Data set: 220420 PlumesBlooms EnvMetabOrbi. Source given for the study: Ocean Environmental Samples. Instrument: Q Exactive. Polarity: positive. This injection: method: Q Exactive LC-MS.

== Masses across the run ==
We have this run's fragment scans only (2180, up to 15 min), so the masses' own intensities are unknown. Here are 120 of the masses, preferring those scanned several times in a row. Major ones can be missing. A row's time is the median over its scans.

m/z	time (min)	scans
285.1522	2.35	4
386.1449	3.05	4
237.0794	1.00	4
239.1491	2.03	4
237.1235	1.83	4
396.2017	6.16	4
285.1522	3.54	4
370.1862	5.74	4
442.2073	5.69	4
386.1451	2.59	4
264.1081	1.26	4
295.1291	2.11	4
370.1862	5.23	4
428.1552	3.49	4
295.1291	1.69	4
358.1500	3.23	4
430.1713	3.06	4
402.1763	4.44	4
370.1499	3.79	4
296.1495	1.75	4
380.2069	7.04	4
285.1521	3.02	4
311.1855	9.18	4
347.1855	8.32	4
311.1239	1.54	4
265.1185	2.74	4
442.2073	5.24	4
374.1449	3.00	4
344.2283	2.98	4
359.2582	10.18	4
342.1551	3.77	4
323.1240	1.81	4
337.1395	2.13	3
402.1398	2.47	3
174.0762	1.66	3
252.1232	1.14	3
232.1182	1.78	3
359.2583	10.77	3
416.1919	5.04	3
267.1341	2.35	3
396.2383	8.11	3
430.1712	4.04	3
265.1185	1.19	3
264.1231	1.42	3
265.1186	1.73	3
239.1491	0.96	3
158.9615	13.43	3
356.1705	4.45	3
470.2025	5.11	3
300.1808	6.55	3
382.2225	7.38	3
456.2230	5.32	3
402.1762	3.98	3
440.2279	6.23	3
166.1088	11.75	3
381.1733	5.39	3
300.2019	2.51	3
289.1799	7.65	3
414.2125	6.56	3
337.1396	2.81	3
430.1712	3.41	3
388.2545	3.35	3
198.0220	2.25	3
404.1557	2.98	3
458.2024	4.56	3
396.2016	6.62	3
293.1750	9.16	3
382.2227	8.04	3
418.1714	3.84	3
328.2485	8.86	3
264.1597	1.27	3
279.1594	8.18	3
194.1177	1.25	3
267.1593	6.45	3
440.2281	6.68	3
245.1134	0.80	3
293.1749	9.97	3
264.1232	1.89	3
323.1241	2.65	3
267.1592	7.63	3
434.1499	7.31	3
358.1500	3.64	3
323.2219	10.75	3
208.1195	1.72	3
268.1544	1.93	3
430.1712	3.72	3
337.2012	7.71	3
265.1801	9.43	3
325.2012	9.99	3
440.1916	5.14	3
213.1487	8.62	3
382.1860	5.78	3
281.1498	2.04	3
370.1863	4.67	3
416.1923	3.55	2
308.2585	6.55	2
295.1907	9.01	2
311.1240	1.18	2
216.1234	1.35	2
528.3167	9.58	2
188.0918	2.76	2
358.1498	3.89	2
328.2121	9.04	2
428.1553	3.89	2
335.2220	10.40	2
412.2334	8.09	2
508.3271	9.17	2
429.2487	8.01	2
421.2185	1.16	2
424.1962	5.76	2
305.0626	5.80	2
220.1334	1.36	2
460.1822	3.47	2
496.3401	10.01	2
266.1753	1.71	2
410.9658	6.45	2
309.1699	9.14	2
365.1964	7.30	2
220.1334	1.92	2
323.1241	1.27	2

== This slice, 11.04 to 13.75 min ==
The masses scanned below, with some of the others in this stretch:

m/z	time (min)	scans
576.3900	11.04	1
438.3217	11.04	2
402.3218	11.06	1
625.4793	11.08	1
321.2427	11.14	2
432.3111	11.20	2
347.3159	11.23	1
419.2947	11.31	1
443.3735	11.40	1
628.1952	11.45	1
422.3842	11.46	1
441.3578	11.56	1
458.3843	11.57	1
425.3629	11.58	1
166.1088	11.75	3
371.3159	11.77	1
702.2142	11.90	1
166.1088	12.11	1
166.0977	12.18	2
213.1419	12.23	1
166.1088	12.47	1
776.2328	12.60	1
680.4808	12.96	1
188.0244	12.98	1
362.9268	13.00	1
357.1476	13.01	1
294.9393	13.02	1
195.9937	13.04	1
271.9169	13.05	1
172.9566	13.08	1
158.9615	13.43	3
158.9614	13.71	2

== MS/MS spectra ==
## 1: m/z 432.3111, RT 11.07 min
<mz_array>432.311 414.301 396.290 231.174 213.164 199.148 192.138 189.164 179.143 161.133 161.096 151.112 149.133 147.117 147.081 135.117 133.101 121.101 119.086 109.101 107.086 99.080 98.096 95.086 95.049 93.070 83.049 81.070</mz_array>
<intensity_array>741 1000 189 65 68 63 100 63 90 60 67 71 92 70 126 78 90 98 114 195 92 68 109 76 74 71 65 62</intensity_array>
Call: Ion formula C26H42NO4+; adduct and structure open. Confidence 1.00.
Peak formulas, by exact mass:
81.070: C6H9+
83.049: C5H7O+
93.070: C7H9+
95.049: C6H7O+
95.086: C7H11+
98.096: C6H12N+
99.080: C6H11O+
107.086: C8H11+
109.101: C8H13+
119.086: C9H11+
121.101: C9H13+
135.117: C10H15+
147.081: C10H11O+
147.117: C11H15+
149.133: C11H17+
151.112: C10H15O+
161.096: C11H13O+
161.133: C12H17+
179.143: C12H19O+
189.164: C14H21+
192.138: C12H18NO+
199.148: C15H19+
213.164: C16H21+
231.174: C16H23O+
396.290: C26H38NO2+ (loss of 2 H2O)
414.301: C26H40NO3+ (loss of H2O)
432.311: precursor

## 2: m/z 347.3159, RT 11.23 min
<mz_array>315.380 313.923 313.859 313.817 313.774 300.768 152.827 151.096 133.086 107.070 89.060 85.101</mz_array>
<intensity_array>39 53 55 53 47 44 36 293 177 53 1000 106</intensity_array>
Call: Likely 2-[2-(2-tetradecoxyethoxy)ethoxy]ethanol, CCCCCCCCCCCCCCOCCOCCOCCO or a close isomer (C20H42O4, [M+H]+). Confidence 0.71. Likely class: Organooxygen compounds.
Peak formulas, by exact mass:
85.101: C6H13+
107.070: C4H11O3+
151.096: C6H15O4+

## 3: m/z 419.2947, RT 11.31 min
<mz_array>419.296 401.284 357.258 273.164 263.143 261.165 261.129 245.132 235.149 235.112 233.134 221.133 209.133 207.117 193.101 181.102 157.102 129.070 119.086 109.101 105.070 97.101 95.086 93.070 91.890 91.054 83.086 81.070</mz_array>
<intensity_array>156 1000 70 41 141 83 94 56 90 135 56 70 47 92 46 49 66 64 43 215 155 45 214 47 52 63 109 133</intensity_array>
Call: Ion formula C29H39O2+; adduct and structure open. Confidence 0.91.
Peak formulas, by exact mass:
81.070: C6H9+
83.086: C6H11+
91.054: C7H7+
93.070: C7H9+
95.086: C7H11+
97.101: C7H13+
105.070: C8H9+
109.101: C8H13+
119.086: C9H11+
129.070: C10H9+
157.102: C12H13+
181.102: C14H13+
193.101: C15H13+
207.117: C16H15+
209.133: C16H17+
221.133: C17H17+
233.134: C18H17+
235.112: C17H15O+
235.149: C18H19+
245.132: C19H17+
261.129: C19H17O+
261.165: C20H21+
263.143: C19H19O+
273.164: C21H21+
357.258: C27H33+ (loss of C2H6O2)
401.284: C29H37O+ (loss of H2O)
419.296: precursor

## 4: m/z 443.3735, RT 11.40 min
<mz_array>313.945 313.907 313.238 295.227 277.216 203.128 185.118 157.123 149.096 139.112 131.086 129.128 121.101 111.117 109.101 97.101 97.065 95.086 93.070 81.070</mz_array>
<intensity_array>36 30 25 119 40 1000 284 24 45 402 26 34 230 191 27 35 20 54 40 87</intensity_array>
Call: Likely formula C26H50O5 ([M+H]+, ion C26H51O5+). Confidence 0.95. Likely class: Fatty Acyls.
Peak formulas, by exact mass:
81.070: C6H9+
95.086: C7H11+
111.117: C8H15+
121.101: C9H13+
139.112: C9H15O+
149.096: C10H13O+
185.118: C10H17O3+
203.128: C10H19O4+

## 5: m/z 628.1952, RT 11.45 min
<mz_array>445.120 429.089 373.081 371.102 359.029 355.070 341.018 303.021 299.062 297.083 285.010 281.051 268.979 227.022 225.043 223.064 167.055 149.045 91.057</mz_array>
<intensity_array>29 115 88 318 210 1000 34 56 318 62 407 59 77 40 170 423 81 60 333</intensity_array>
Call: Likely siloxane background ion. Confidence 0.95.

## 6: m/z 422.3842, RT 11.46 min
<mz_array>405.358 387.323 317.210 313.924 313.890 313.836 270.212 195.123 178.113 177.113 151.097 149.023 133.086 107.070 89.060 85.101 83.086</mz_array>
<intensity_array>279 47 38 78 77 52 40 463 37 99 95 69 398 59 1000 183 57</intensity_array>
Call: Tentatively 2-[2-[2-(2-pentadecoxyethoxy)ethoxy]ethoxy]ethanol, CCCCCCCCCCCCCCCOCCOCCOCCOCCO or a related isomer (C23H48O5, [M+NH4]+). Confidence 0.50. Likely class: Organooxygen compounds.
Peak formulas, by exact mass:
83.086: C6H11+
85.101: C6H13+
107.070: C4H11O3+
151.097: C6H15O4+
195.123: C8H19O5+
405.358: C23H49O5+ (loss of NH3)

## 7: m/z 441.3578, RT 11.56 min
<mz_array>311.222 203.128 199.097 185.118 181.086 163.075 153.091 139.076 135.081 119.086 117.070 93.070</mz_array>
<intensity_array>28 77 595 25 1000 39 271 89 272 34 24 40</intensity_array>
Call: Likely formula C26H48O5 ([M+H]+, ion C26H49O5+). Confidence 0.88.
Peak formulas, by exact mass:
93.070: C7H9+
135.081: C9H11O+
139.076: C8H11O2+
153.091: C9H13O2+
181.086: C10H13O3+
199.097: C10H15O4+
203.128: C10H19O4+

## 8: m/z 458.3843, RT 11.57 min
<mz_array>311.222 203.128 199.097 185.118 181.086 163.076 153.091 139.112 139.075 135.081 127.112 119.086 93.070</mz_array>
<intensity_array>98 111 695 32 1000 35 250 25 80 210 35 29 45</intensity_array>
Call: Elutes with scan 7, and the two masses fit one molecule, C26H48O5, as [M+H]+ there and [M+NH4]+ here. So this ion is probably C26H52NO5+.
Peak formulas, by exact mass:
93.070: C7H9+
135.081: C9H11O+
139.075: C8H11O2+
153.091: C9H13O2+
181.086: C10H13O3+
199.097: C10H15O4+
203.128: C10H19O4+

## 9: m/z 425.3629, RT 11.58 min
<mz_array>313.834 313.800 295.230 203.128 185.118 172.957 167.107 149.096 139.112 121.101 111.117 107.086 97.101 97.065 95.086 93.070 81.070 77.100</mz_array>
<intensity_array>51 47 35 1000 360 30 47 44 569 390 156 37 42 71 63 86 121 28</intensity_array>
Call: Likely formula C26H48O4 ([M+H]+, ion C26H49O4+). Confidence 0.88. Likely class: Fatty Acyls.
Peak formulas, by exact mass:
81.070: C6H9+
93.070: C7H9+
95.086: C7H11+
97.065: C6H9O+
97.101: C7H13+
111.117: C8H15+
121.101: C9H13+
139.112: C9H15O+
149.096: C10H13O+
167.107: C10H15O2+
185.118: C10H17O3+
203.128: C10H19O4+

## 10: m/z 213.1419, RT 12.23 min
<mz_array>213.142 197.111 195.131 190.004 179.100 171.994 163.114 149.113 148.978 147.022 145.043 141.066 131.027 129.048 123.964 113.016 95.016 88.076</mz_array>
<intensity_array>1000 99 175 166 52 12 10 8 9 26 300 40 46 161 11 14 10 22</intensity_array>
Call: Precursor loses H2O to 195.131. No formula scored well. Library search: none.

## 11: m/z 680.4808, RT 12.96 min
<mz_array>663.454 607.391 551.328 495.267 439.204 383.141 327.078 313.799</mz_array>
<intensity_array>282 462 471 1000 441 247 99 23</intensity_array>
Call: Likely Tris(2,4-di-tert-butylphenyl)phosphate, CC(C)(C)c1ccc(OP(=O)(Oc2ccc(C(C)(C)C)cc2C(C)(C)C)Oc2ccc(C(C)(C)C)cc2C(C)(C)C)c(C(C)(C)C)c1 (C42H63O4P, [M+NH4]+). Confidence 0.84. Likely class: Organic phosphoric acids and derivatives.
Peak formulas, by exact mass:
327.078: C18H16O4P+
383.141: C22H24O4P+
439.204: C26H32O4P+
495.267: C30H40O4P+
551.328: C34H48O4P+
607.391: C38H56O4P+ (loss of C4H11N)
663.454: C42H64O4P+ (loss of NH3)
Possible structures for C42H63O4P [M+NH4]+ (probability):
Tris(2,4-di-tert-butylphenyl)phosphate, CC(C)(C)c1ccc(OP(=O)(Oc2ccc(C(C)(C)C)cc2C(C)(C)C)Oc2ccc(C(C)(C)C)cc2C(C)(C)C)c(C(C)(C)C)c1 (0.84)
none of these (0.16)

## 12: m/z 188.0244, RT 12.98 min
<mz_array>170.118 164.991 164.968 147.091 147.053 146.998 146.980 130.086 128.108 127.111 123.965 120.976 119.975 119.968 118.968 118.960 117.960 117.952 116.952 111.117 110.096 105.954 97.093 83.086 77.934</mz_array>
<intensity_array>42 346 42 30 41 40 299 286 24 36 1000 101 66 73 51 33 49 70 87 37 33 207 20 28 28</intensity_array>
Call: Reads as iron adduct ion (FeC5H12N2O2+). A better scan would help confirm this. Confidence 0.79.

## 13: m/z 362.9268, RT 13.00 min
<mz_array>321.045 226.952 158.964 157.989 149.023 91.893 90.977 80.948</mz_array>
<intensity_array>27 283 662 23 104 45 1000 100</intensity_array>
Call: Likely salt cluster ion. Confidence 0.94.

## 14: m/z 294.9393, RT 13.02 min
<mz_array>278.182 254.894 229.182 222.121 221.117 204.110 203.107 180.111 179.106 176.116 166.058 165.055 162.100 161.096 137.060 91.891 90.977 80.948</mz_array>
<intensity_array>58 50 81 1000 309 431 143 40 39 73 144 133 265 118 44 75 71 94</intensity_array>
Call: Likely salt cluster ion. A better scan would help confirm this. Confidence 0.78.

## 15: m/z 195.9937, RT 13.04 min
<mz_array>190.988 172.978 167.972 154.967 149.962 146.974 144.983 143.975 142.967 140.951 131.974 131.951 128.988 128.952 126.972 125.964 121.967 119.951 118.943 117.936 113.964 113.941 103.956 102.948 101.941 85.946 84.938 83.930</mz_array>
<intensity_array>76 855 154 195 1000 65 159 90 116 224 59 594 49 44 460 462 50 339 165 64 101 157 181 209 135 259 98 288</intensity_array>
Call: Likely inorganic or metal-containing ion. Confidence 0.80.

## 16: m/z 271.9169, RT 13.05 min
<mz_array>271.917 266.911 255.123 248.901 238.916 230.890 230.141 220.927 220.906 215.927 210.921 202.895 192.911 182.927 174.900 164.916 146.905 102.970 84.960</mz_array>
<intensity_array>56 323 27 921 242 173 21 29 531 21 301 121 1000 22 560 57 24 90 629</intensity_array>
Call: Likely inorganic or metal-containing ion. Confidence 0.80.

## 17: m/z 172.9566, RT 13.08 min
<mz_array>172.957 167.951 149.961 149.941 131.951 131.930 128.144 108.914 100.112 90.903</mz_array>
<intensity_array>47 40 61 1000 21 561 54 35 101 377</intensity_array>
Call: Likely inorganic or metal-containing ion. Confidence 0.80.

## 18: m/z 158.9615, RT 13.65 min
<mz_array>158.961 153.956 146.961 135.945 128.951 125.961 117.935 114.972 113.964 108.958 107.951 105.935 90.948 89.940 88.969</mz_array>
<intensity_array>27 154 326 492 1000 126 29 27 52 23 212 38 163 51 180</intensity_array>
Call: Likely salt cluster ion. Confidence 0.80.

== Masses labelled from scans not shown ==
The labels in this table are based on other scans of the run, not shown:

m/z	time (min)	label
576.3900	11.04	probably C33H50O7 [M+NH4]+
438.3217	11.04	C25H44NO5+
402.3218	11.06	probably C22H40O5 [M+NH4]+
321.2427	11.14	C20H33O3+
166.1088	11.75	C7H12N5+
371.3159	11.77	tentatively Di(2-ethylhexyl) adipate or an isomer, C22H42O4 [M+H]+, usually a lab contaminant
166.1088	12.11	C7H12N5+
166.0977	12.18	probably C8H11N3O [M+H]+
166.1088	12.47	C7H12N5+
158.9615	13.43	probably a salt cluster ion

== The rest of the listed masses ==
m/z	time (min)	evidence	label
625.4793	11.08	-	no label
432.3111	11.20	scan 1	C26H42NO4+
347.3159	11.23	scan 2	likely 2-[2-(2-tetradecoxyethoxy)ethoxy]ethanol or an isomer, C20H42O4 [M+H]+, usually a lab contaminant
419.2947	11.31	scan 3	C29H39O2+
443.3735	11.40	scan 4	probably C26H50O5 [M+H]+
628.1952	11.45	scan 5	probably a siloxane background ion
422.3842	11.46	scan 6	tentatively 2-[2-[2-(2-pentadecoxyethoxy)ethoxy]ethoxy]ethanol or an isomer, C23H48O5 [M+NH4]+, usually a lab contaminant
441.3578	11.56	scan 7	probably C26H48O5 [M+H]+
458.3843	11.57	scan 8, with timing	probably [M+NH4]+ of the molecule that gives 441.3578 (C26H48O5)
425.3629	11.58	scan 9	probably C26H48O4 [M+H]+
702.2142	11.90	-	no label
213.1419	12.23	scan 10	no label
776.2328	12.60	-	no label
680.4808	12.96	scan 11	likely Tris(2,4-di-tert-butylphenyl)phosphate, C42H63O4P [M+NH4]+, usually a lab contaminant
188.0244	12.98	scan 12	probably an iron adduct ion
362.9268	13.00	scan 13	probably a salt cluster ion
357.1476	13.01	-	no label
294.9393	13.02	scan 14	probably a salt cluster ion
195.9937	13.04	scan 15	probably an inorganic or metal-containing ion
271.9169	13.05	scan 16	probably an inorganic or metal-containing ion
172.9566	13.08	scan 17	probably an inorganic or metal-containing ion
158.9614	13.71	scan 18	probably a salt cluster ion

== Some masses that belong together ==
- At 11.56 min, 2 masses probably come from one molecule, C26H48O5: 441.3578 [M+H]+ and 458.3843 [M+NH4]+.